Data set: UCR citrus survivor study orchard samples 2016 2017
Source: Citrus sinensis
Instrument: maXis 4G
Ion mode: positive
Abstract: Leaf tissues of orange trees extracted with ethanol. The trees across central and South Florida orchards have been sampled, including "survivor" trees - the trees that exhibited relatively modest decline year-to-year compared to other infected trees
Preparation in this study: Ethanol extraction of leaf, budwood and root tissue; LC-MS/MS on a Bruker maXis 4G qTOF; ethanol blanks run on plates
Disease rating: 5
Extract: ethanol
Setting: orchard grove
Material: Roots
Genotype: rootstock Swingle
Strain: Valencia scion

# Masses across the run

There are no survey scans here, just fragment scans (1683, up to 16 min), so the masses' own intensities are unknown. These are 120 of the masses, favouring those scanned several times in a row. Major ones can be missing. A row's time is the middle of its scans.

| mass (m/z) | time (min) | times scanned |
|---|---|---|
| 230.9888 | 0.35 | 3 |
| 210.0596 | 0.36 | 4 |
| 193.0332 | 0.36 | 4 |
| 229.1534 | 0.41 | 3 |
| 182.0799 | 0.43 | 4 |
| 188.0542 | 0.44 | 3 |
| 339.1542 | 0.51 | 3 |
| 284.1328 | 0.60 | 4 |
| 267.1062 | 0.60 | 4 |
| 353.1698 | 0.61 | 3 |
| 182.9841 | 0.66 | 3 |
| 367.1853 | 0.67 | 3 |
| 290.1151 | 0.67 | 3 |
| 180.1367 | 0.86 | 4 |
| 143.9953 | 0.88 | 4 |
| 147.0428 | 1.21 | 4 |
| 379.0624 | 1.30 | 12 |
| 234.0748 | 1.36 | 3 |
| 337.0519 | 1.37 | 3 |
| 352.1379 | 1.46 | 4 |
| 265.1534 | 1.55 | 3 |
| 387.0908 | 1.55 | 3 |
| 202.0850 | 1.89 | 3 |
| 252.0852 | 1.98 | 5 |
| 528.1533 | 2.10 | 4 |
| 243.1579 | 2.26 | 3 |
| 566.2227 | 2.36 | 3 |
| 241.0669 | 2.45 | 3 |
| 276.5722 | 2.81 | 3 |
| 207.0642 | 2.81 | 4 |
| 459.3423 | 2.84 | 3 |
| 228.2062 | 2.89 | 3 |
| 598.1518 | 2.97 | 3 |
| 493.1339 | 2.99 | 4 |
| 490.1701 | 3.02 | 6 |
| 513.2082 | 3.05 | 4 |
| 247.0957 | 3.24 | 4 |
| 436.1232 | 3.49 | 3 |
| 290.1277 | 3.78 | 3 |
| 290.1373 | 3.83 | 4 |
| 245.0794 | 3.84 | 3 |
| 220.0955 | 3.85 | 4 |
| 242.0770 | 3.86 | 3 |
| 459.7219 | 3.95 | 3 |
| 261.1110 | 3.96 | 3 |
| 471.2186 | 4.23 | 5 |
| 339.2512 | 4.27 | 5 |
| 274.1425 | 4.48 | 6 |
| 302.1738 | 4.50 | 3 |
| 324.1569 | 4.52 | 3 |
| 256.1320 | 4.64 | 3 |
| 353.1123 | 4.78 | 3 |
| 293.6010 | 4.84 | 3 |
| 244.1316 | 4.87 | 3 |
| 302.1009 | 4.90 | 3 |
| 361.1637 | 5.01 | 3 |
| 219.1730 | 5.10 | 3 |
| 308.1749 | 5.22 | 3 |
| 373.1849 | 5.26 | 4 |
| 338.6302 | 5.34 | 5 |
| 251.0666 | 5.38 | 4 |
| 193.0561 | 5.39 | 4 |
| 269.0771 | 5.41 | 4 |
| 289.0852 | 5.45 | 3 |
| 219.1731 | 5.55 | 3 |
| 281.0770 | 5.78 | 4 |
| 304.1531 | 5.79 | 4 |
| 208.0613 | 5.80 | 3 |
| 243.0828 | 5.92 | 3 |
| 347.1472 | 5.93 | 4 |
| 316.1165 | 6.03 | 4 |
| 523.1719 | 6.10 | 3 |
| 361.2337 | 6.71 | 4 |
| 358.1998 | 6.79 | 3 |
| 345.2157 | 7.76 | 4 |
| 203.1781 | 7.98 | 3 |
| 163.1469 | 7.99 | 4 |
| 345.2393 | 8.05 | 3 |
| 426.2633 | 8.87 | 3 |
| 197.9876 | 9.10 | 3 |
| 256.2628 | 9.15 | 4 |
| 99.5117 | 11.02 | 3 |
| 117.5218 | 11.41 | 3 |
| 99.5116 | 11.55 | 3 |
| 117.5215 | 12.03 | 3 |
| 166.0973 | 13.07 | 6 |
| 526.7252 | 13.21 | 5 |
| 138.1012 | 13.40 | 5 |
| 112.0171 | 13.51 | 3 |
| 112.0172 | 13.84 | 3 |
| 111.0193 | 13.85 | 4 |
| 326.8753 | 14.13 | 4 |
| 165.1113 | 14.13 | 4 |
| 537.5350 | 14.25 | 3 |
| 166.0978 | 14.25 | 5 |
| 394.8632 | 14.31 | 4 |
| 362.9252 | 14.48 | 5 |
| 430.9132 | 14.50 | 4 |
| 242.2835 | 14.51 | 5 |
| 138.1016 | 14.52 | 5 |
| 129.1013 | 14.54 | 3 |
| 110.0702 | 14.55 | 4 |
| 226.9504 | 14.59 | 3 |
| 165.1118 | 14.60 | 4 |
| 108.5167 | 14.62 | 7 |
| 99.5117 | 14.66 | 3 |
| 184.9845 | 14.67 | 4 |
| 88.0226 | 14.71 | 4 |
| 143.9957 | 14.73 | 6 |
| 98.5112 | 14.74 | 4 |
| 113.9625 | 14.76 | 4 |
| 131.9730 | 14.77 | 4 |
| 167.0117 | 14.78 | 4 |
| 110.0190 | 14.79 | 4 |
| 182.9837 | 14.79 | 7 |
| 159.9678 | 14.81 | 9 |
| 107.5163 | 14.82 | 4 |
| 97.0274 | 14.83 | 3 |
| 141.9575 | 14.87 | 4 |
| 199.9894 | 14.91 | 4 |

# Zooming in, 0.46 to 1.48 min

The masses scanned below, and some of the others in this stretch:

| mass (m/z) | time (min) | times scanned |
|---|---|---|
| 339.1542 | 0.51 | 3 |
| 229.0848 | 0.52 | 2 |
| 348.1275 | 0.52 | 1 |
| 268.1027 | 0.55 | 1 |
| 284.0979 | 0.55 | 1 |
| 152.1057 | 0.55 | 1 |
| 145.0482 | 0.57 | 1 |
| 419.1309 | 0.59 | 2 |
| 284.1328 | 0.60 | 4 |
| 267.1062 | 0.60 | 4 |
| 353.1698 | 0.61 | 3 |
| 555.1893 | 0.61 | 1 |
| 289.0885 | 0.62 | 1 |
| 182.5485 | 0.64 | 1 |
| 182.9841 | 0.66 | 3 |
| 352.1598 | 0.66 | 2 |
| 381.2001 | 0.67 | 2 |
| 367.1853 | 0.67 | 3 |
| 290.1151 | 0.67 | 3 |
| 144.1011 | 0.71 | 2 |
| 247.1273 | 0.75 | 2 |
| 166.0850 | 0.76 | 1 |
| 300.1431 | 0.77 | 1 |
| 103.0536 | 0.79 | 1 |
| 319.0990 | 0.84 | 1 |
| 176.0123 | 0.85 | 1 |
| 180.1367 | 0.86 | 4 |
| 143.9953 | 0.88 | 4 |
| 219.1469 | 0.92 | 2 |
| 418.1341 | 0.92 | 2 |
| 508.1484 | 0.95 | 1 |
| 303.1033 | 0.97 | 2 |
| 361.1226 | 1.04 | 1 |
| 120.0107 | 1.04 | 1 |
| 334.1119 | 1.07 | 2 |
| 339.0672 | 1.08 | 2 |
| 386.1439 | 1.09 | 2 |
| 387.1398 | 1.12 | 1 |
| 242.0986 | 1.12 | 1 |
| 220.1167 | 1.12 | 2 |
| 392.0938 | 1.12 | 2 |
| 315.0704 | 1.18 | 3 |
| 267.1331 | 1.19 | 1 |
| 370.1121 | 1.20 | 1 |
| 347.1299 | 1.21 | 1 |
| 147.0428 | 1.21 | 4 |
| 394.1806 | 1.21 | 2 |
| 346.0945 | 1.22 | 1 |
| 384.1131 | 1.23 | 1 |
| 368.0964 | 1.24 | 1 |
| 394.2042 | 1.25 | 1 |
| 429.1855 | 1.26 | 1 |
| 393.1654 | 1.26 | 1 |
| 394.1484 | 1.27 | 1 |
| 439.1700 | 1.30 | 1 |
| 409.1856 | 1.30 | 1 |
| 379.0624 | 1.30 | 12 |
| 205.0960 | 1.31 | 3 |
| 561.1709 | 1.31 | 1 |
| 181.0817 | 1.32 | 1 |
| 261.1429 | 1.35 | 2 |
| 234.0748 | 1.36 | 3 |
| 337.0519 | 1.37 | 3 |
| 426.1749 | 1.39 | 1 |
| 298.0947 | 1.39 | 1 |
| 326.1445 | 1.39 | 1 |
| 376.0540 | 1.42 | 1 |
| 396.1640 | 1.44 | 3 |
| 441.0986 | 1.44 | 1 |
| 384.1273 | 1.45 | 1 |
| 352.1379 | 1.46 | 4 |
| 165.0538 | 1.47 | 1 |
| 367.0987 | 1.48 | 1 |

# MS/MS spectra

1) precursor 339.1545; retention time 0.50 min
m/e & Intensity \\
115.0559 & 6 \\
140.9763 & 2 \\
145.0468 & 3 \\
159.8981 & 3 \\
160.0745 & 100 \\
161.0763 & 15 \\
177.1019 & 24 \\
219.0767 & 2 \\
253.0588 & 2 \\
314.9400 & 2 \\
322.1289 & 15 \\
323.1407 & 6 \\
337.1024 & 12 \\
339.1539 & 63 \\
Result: Losses from the precursor: C6H10O5 to 177.1019.

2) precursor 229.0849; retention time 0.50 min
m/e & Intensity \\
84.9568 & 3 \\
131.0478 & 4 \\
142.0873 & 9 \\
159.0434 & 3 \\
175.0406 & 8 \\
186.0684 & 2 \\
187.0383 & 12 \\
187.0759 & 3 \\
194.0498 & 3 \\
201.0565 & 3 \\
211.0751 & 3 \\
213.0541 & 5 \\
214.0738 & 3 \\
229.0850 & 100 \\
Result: The ion is C14H13O3+.

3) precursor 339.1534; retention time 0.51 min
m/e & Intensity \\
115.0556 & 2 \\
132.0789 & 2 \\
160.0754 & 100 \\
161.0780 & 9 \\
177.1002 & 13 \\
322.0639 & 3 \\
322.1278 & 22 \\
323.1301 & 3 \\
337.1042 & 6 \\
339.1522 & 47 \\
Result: Ion C16H23N2O6+, likely [M+H]+ of C16H22N2O6; structure open.
Fragment ions:
- 160.0754 C10H10NO+
- 177.1002 C10H13N2O+
- 322.1278 C16H20NO6+ (NH3 lost)
- 339.1522 C16H23N2O6+ precursor
Possible structures for C16H22N2O6 [M+H]+ (probability):
- NCCc1c[nH]c2ccc(OC3OC(CO)C(O)C(O)C3O)cc12 (in silico): 9%
- NCCc1cn(C2CC(O)C(O)C(O)(CO)O2)c2ccc(O)cc12: 3%
- NCCc1c[nH]c2cc(OC3OC(CO)C(O)C(O)C3O)ccc12 (in silico): 3%
- other: 85%

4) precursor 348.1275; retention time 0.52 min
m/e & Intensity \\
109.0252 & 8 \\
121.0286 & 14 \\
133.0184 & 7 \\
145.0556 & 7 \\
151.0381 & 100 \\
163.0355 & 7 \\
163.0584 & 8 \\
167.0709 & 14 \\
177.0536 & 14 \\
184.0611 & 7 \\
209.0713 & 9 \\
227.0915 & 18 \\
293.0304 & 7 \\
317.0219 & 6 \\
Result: Tentative composition C14H22NO9+.
Fragment ions:
- 121.0286 C7H5O2+
- 151.0381 C8H7O3+
- 163.0584 C6H11O5+
- 177.0536 C10H9O3+
- 227.0915 C11H15O5+

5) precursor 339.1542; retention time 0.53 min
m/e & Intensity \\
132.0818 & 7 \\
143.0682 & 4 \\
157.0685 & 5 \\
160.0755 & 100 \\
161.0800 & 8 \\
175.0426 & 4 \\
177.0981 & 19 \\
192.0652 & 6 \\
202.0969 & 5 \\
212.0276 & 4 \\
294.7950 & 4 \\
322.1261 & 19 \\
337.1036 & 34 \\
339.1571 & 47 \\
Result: Ion C16H23N2O6+, likely [M+H]+ of C16H22N2O6; structure open. A better scan would help confirm this.
Fragment ions:
- 160.0755 C10H10NO+
- 192.0652 C10H10NO3+
- 322.1261 C16H20NO6+ (NH3 lost)
Possible structures for C16H22N2O6 [M+H]+ (probability):
- NCCc1c[nH]c2ccc(OC3OC(CO)C(O)C(O)C3O)cc12 (in silico): 8%
- NCCc1cn(C2CC(O)C(O)C(O)(CO)O2)c2ccc(O)cc12: 3%
- other: 89%

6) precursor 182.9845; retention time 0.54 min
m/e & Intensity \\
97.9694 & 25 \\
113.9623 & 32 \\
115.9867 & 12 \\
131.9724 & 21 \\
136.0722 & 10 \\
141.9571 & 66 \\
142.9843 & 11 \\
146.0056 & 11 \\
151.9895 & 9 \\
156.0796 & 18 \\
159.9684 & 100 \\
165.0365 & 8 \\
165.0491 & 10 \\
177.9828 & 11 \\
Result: Reads as inorganic or metal-containing ion.

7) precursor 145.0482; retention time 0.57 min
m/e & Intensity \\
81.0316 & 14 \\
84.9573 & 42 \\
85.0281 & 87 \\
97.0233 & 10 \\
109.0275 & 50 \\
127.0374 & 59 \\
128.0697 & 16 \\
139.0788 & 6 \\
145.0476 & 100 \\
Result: The ion is C6H9O4+.
Fragment ions:
- 81.0316 C5H5O+ (CH2O2 + H2O lost)
- 85.0281 C4H5O2+ (C2H4O2 lost)
- 109.0275 C6H5O2+ (2 H2O lost)
- 127.0374 C6H7O3+ (H2O lost)
- 145.0476 C6H9O4+ precursor

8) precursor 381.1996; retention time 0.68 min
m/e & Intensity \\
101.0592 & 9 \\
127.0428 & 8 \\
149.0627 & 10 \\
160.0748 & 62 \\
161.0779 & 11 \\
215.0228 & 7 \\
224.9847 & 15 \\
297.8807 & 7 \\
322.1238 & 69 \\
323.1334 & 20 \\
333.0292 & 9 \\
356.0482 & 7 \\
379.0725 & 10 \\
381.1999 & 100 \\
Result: The ion is C19H29N2O6+. A better scan would help confirm this.
Fragment ions:
- 101.0592 C5H9O2+
- 160.0748 C10H10NO+
- 322.1238 C16H20NO6+ (C3H9N lost)
- 381.1999 C19H29N2O6+ precursor
Possible structures (probability):
- C[N+](C)(C)CCc1c[nH]c2ccc(OC3OC(CO)C(O)C(O)C3O)cc12 as [M]+: 14%
- CCN(C)CCc1c[nH]c2ccc(OC3OC(CO)C(O)C(O)C3O)cc12 as [M+H]+: 12%
- CC(C)NCCc1c[nH]c2ccc(OC3OC(CO)C(O)C(O)C3O)cc12 as [M+H]+ (in silico): 4%
- CCN(C)CCc1c[nH]c2cc(OC3OC(CO)C(O)C(O)C3O)ccc12 as [M+H]+: 4%
- other: 66%

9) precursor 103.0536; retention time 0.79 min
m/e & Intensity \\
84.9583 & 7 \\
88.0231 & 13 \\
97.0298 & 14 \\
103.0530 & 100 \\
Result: Tentative composition C8H7+. May be an in-source fragment.

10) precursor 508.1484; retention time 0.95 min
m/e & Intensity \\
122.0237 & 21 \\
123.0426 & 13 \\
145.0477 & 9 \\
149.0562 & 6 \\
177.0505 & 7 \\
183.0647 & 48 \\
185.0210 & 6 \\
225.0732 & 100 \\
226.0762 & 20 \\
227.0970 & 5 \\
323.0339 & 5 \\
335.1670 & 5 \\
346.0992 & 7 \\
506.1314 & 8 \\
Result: Ion C20H30NO12S+, likely [M+H]+ of C20H29NO12S; structure open.
Fragment ions:
- 122.0237 C6H4NO2+
- 123.0426 C7H7O2+
- 145.0477 C6H9O4+
- 183.0647 C9H11O4+
Possible structures for C20H29NO12S [M+H]+ (probability):
- COc1cc(C(CC(=O)O)SCC(N)C(=O)OC2OC(CO)C(O)C(O)C2O)cc(OC)c1O (in silico): 11%
- COc1cc(C(CC(=O)OC2OC(CO)C(O)C(O)C2O)SCC(N)C(=O)O)cc(OC)c1O (in silico): 3%
- other: 86%

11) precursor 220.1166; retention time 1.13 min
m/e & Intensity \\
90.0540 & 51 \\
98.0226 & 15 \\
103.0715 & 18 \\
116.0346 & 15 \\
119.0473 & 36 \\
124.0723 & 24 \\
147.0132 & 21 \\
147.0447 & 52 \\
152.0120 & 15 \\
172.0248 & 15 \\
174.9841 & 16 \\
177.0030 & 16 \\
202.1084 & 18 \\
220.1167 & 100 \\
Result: The ion is C9H18NO5+. A better scan would help confirm this.

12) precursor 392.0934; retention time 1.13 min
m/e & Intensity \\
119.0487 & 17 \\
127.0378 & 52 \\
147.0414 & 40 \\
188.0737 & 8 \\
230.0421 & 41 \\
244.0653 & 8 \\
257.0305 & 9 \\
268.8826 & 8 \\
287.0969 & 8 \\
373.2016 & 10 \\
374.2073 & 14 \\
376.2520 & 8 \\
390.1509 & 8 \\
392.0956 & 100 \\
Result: Ion C16H19NNaO9+, likely [M+Na]+ of C16H19NO9; structure open. A better scan would help confirm this.
Fragment ions:
- 119.0487 C8H7O+
- 127.0378 C6H7O3+
- 147.0414 C7H8NaO2+
- 244.0653 C6H14NO9+
- 392.0956 C16H19NNaO9+ precursor
Possible structures for C16H19NO9 [M+Na]+ (probability):
- O=C(O)CC1(OC2OC(CO)C(O)C(O)C2O)C(=O)Nc2ccccc21: 13%
- other: 87%

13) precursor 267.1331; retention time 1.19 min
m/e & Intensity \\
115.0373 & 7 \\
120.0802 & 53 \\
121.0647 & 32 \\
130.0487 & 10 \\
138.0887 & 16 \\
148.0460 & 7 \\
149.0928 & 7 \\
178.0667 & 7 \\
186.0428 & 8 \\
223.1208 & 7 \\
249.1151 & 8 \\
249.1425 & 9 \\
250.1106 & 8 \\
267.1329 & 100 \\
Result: Tentative composition C13H19N2O4+.
Fragment ions:
- 115.0373 C5H7O3+
- 120.0802 C8H10N+
- 121.0647 C8H9O+
- 130.0487 C5H8NO3+
- 267.1329 C13H19N2O4+ precursor

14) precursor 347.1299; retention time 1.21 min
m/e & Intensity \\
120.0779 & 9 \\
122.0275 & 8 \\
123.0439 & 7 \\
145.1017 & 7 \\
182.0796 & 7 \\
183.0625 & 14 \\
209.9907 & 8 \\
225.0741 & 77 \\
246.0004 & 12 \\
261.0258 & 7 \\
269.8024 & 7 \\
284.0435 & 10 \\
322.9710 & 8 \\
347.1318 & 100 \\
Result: Small ions: 123.0439 C7H7O2+.

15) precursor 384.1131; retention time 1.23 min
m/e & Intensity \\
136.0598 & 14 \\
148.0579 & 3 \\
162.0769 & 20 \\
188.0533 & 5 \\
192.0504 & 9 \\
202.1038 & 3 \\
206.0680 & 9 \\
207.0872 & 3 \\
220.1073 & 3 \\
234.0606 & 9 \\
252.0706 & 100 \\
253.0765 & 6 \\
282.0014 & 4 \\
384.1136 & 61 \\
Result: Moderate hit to S-N6-succinyladenosine, O=C(O)CC(Nc1ncnc2c1ncn2C1OC(CO)C(O)C1O)C(=O)O; C14H17N5O8 as [M+H]+. The formula is firmer than the structure. Belongs to Nucleosides, nucleotides, and analogues > Purine nucleosides.
Fragment ions:
- 162.0769 C7H8N5+
- 188.0533 C7H10NO5+
- 206.0680 C13H8N3+
- 252.0706 C9H10N5O4+
- 384.1136 C14H18N5O8+ precursor

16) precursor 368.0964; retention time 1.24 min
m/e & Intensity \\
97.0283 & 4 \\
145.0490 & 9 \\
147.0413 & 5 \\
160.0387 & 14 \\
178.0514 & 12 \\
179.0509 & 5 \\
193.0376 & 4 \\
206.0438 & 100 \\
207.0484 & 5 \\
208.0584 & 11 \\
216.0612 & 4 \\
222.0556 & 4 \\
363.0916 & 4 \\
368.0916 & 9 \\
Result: Ion C16H18NO9+, likely [M+H]+ of C16H17NO9; structure open. A better scan would help confirm this.
Fragment ions:
- 145.0490 C6H9O4+
- 160.0387 C9H6NO2+
- 206.0438 C10H8NO4+
- 208.0584 C10H10NO4+
- 368.0916 C16H18NO9+ precursor
Possible structures for C16H17NO9 [M+H]+ (probability):
- Xanthurenate-8-O-glucoside, O=C(O)c1cc(O)c2cccc(OC3OC(CO)C(O)C(O)C3O)c2n1: 17%
- O=C(O)c1cc(OC2OC(CO)C(O)C(O)C2O)c2cccc(O)c2n1: 3%
- other: 80%

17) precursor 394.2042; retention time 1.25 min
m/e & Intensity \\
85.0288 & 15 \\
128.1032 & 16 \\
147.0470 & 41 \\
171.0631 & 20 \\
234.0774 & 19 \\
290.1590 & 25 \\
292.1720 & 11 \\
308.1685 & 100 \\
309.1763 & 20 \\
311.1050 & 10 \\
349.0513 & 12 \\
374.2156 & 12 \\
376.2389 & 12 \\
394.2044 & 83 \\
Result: Small ions: 85.0288 C4H5O2+.

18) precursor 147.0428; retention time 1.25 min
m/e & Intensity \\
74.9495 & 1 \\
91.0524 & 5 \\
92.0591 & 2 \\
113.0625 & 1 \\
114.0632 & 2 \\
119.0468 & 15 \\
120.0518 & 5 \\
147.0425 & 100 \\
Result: The ion is C9H7O2+. A better scan would help confirm this.
Fragment ions:
- 91.0524 C7H7+ (C2O2 lost)
- 119.0468 C8H7O+ (CO lost)
- 147.0425 C9H7O2+ precursor

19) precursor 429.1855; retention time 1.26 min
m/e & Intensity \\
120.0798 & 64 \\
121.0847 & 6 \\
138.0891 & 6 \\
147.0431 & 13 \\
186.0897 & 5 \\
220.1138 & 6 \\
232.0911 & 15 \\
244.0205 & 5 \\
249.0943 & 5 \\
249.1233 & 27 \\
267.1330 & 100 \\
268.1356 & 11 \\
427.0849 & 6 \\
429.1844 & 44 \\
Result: Ion C19H29N2O9+, likely [M+H]+ of C19H28N2O9; structure open.
Fragment ions:
- 120.0798 C8H10N+
- 138.0891 C8H12NO+
- 147.0431 C9H7O2+
- 186.0897 C12H12NO+
- 249.0943 C10H17O7+
- 249.1233 C13H17N2O3+
- 267.1330 C13H19N2O4+
- 429.1844 C19H29N2O9+ precursor

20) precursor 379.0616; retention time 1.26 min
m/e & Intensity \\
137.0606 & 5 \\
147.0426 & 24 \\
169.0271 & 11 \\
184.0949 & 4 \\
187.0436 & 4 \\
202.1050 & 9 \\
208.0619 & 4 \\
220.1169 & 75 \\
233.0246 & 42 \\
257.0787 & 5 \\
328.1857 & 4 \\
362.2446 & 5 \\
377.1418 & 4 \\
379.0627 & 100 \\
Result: The ion is C15H16NaO10+.

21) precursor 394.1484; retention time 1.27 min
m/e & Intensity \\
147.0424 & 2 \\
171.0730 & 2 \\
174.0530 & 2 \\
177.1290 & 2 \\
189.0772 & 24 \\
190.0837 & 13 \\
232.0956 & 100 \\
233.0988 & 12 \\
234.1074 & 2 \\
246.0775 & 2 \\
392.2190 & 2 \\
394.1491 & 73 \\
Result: Ion C19H24NO8+, likely [M+H]+ of C19H23NO8; structure open. A better scan would help confirm this.
Fragment ions:
- 190.0837 C11H12NO2+
- 232.0956 C13H14NO3+
- 394.1491 C19H24NO8+ precursor

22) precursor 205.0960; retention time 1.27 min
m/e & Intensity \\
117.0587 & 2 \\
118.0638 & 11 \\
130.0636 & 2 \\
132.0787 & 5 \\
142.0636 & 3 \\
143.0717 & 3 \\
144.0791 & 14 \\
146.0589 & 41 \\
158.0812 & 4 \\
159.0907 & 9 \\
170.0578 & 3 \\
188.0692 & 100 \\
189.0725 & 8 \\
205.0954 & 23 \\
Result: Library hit: Tryptophan; C11H12N2O2; [M+H]+; NC(Cc1c[nH]c2ccccc12)C(=O)O. The isomer O=C(O)CNCc1c[nH]c2ccccc12 fits about as well. Compound class: Organoheterocyclic compounds > Indoles and derivatives.
Fragment ions:
- 118.0638 C8H8N+ (C3H5NO2 lost)
- 130.0636 C9H8N+ (C2H5NO2 lost)
- 132.0787 C9H10N+ (C2H3NO2 lost)
- 142.0636 C10H8N+ (CH5NO2 lost)
- 144.0791 C10H10N+ (CH3NO2 lost)
- 146.0589 C9H8NO+ (C2H5NO lost)
- 159.0907 C10H11N2+ (CH2O2 lost)
- 170.0578 C11H8NO+ (H2O + NH3 lost)
- 188.0692 C11H10NO2+ (NH3 lost)
- 205.0954 C11H13N2O2+ precursor

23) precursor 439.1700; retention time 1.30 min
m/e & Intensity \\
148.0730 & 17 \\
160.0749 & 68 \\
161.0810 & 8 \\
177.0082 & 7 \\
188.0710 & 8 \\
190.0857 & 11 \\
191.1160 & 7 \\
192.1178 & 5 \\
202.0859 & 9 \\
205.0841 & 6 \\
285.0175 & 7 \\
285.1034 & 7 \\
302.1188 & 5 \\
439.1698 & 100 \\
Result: Ion C20H27N2O9+, likely [M+H]+ of C20H26N2O9; structure open. A better scan would help confirm this.
Fragment ions:
- 160.0749 C10H10NO+
- 190.0857 C11H12NO2+
- 191.1160 C11H15N2O+
- 202.0859 C12H12NO2+
- 205.0841 C12H13O3+
- 302.1188 C13H20NO7+
- 439.1698 C20H27N2O9+ precursor
Possible structures for C20H26N2O9 [M+H]+ (probability):
- CNCCc1c[nH]c2ccc(OC3OC(COC(=O)CC(=O)O)C(O)C(O)C3O)cc12 (in silico): 16%
- other: 84%

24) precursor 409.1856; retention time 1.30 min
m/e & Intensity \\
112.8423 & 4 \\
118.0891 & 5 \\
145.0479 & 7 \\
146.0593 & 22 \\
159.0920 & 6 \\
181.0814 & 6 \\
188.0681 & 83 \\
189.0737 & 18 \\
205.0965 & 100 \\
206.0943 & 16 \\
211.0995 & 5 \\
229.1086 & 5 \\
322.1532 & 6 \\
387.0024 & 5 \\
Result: Comes out with scan 22, and together they fit one molecule, C11H12N2O2, as [M+H]+ there and [2M+H]+ here. That would make the ion C22H25N4O4+.
Fragment ions:
- 145.0479 C6H9O4+
- 146.0593 C9H8NO+
- 188.0681 C11H10NO2+
- 205.0965 C11H13N2O2+
- 206.0943 C15H12N+
- 322.1532 C19H20N3O2+ (C3H5NO2 lost)

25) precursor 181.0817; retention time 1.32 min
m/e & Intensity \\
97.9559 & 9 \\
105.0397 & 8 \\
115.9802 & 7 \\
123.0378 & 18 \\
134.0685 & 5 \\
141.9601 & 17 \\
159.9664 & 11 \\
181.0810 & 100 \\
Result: Tentative composition C5H13N2O5+. May be an in-source fragment.

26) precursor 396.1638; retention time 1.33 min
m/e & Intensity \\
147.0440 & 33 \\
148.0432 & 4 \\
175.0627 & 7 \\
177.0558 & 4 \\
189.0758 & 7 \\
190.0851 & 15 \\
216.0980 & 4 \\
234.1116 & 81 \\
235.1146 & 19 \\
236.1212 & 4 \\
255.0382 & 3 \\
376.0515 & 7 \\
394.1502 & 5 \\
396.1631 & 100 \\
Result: Tentative composition C19H26NO8+. A better scan would help confirm this.
Fragment ions:
- 147.0440 C9H7O2+
- 189.0758 C8H13O5+
- 190.0851 C11H12NO2+
- 234.1116 C13H16NO3+
- 396.1631 C19H26NO8+ precursor

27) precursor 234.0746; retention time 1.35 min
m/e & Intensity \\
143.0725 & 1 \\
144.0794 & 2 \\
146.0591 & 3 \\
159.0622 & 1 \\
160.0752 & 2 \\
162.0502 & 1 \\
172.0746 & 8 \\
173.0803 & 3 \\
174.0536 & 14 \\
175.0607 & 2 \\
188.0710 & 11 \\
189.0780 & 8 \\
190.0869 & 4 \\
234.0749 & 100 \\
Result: Ion C12H12NO4+, likely [M+H]+ of C12H11NO4; structure open.
Fragment ions:
- 144.0794 C10H10N+ (C2H2O4 lost)
- 146.0591 C9H8NO+ (C3H4O3 lost)
- 160.0752 C10H10NO+ (C2H2O3 lost)
- 172.0746 C11H10NO+ (CH2O3 lost)
- 174.0536 C10H8NO2+ (C2H4O2 lost)
- 234.0749 C12H12NO4+ precursor

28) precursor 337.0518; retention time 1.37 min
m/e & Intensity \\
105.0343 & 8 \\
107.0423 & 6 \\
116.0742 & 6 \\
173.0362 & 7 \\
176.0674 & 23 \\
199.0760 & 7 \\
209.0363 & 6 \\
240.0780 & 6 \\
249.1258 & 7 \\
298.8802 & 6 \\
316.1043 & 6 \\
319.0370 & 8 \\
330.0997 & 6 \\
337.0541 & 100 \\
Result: Losses from the precursor: H2O to 319.0370.

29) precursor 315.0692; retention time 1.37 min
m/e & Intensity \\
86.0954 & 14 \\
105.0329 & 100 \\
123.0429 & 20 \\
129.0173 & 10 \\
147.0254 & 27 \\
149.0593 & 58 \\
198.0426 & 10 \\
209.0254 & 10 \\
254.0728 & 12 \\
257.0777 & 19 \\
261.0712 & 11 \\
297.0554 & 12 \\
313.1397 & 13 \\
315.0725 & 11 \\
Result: Losses from the precursor: H2O to 297.0554. Small ions: 86.0954 C5H12N+.

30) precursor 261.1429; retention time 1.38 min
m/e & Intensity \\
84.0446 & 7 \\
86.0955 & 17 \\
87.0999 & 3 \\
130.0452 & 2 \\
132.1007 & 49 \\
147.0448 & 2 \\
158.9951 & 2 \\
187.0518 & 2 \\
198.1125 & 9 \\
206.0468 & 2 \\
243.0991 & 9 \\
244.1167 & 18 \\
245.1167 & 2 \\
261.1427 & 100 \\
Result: Ion C11H21N2O5+, likely [M+H]+ of C11H20N2O5; structure open. Class: Carboxylic acids and derivatives.
Fragment ions:
- 84.0446 C4H6NO+
- 86.0955 C5H12N+
- 132.1007 C6H14NO2+
- 198.1125 C10H16NO3+ (CH5NO2 lost)
- 244.1167 C11H18NO5+ (NH3 lost)
- 261.1427 C11H21N2O5+ precursor

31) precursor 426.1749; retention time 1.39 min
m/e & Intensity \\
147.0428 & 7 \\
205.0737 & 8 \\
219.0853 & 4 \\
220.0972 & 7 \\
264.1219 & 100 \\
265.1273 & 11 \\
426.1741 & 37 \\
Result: Ion C20H28NO9+, likely [M+H]+ of C20H27NO9; structure open.
Fragment ions:
- 147.0428 C9H7O2+
- 219.0853 C9H15O6+
- 264.1219 C14H18NO4+
- 426.1741 C20H28NO9+ precursor

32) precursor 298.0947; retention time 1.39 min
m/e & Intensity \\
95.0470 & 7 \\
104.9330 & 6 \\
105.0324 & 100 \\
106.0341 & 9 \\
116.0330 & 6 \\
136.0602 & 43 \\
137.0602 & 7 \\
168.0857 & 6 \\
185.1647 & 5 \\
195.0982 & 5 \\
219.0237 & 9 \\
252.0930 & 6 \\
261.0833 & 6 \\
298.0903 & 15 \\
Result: Tentative composition C14H12N5O3+.
Fragment ions:
- 105.0324 C7H5O+
- 116.0330 C4H6NO3+
- 136.0602 C5H6N5+
- 298.0903 C14H12N5O3+ precursor
Possible structures for C14H11N5O3 [M+H]+ (probability):
- 2-(6-benzamidopurin-9-yl)acetic acid, O=C(O)Cn1cnc2c(NC(=O)c3ccccc3)ncnc21: 38%
- other: 62%

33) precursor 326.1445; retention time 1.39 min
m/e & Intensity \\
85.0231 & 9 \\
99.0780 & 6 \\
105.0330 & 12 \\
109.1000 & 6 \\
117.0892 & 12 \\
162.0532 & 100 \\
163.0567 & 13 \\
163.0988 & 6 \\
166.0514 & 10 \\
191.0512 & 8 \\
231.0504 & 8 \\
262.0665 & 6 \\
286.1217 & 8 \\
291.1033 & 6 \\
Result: The ion is C12H24NO9+. A better scan would help confirm this.
Fragment ions:
- 105.0330 C7H5O+
- 109.1000 C8H13+
- 117.0892 C6H13O2+
- 162.0532 C9H8NO2+
- 291.1033 C12H19O8+ (H2O + NH3 lost)

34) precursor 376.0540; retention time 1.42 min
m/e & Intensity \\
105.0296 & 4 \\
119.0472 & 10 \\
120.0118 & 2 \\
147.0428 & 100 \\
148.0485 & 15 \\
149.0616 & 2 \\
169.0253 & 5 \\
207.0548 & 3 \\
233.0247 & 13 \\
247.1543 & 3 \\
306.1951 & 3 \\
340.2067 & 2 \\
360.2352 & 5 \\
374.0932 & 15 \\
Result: Ranked ion formulas (unconfirmed): C12H15N3O9P+ 0.39.

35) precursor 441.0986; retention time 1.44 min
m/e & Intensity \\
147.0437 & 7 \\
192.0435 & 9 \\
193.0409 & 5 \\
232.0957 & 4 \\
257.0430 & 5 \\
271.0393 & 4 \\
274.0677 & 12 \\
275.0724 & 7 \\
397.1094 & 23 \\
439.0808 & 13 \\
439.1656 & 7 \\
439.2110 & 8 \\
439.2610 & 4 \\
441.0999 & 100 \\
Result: Tentative composition C17H22NaO12+. A better scan would help confirm this.

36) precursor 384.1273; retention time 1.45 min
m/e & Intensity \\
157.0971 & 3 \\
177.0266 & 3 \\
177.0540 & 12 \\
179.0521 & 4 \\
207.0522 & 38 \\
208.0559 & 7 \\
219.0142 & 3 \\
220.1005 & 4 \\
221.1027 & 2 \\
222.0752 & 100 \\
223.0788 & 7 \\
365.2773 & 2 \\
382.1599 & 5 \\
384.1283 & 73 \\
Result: Ion C17H22NO9+, likely [M+H]+ of C17H21NO9; structure open.
Fragment ions:
- 177.0540 C10H9O3+
- 222.0752 C11H12NO4+
- 384.1283 C17H22NO9+ precursor

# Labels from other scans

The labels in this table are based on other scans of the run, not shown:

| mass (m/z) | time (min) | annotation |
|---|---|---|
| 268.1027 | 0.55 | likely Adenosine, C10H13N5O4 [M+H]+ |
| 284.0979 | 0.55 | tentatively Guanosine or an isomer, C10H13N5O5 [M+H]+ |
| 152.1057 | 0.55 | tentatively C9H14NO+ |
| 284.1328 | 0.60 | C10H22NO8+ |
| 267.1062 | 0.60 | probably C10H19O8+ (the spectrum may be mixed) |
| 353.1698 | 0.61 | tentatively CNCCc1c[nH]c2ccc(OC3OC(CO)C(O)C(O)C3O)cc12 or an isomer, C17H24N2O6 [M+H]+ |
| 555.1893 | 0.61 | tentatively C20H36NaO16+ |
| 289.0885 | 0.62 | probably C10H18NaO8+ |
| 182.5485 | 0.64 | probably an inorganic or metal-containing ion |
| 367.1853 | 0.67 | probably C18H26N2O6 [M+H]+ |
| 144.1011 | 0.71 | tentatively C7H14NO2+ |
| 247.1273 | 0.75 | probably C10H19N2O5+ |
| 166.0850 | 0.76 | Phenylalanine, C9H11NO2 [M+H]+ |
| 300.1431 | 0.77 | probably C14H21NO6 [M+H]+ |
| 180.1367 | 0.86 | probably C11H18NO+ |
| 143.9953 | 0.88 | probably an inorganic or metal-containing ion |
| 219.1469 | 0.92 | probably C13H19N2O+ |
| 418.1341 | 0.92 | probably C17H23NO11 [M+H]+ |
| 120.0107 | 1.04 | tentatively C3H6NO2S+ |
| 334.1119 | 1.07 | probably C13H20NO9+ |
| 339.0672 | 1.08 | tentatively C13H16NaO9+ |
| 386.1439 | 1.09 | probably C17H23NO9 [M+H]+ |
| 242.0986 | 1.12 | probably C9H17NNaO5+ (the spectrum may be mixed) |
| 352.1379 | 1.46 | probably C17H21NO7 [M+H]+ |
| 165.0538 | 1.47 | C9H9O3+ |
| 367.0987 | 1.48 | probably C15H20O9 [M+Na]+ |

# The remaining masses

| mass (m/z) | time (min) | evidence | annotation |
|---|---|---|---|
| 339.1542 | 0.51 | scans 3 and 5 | probably C16H22N2O6 [M+H]+ |
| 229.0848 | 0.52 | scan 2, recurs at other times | probably C14H13O3+ (perhaps background, or a peak's tail) |
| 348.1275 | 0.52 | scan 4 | tentatively C14H22NO9+ |
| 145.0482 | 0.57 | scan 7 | C6H9O4+ |
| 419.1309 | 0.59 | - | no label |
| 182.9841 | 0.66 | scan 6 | probably an inorganic or metal-containing ion |
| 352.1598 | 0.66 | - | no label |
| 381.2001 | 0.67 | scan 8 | probably C19H29N2O6+ |
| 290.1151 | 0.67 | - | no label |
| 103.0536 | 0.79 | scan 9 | tentatively C8H7+ |
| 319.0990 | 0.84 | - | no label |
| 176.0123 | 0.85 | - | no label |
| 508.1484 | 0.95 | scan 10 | probably C20H29NO12S [M+H]+ |
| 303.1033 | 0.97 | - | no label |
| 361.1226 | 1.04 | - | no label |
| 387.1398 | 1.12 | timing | probably [M+NH4]+ of the molecule that gives 392.0938 (C16H19NO9) |
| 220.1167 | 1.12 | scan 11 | probably C9H18NO5+ |
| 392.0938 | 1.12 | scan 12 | probably C16H19NO9 [M+Na]+ |
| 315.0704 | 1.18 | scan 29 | no label |
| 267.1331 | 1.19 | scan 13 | tentatively C13H19N2O4+ |
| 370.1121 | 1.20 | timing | probably [M+H]+ of the molecule that gives 392.0938 (C16H19NO9) |
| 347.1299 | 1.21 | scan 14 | no label |
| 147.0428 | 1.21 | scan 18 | probably C9H7O2+ |
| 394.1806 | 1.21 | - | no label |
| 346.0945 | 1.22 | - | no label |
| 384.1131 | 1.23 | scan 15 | tentatively S-N6-succinyladenosine or an isomer, C14H17N5O8 [M+H]+ |
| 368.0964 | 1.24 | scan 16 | probably C16H17NO9 [M+H]+ |
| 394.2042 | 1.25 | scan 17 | no label |
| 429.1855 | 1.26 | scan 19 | probably C19H28N2O9 [M+H]+ |
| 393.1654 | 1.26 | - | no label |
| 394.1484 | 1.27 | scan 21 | probably C19H23NO8 [M+H]+ |
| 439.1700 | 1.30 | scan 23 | probably C20H26N2O9 [M+H]+ |
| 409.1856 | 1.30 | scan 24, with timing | probably [2M+H]+ of the molecule that gives 205.0960 (putatively Tryptophan or an isomer) |
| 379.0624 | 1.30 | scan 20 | probably C15H16NaO10+ |
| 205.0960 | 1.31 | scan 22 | putatively Tryptophan or an isomer, C11H12N2O2 [M+H]+ |
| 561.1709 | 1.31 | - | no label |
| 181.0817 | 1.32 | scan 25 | tentatively C5H13N2O5+ |
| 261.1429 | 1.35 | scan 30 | probably C11H20N2O5 [M+H]+ |
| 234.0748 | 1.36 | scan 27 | probably C12H11NO4 [M+H]+ |
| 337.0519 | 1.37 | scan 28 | no label |
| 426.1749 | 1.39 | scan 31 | probably C20H27NO9 [M+H]+ |
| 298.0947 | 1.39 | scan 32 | tentatively C14H12N5O3+ |
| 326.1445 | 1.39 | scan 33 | probably C12H24NO9+ |
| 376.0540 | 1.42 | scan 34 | no label |
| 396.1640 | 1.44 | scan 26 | tentatively C19H26NO8+ |
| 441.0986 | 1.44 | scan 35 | tentatively C17H22NaO12+ |
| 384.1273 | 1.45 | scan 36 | probably C17H21NO9 [M+H]+ |

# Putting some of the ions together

- At 1.12 min, 3 masses probably come from one molecule, C16H19NO9: 392.0938 [M+Na]+, 370.1121 [M+H]+ and 387.1398 [M+NH4]+.
- At 1.31 min, 2 masses probably come from one molecule, putatively Tryptophan or an isomer (C11H12N2O2): 205.0960 [M+H]+ and 409.1856 [2M+H]+.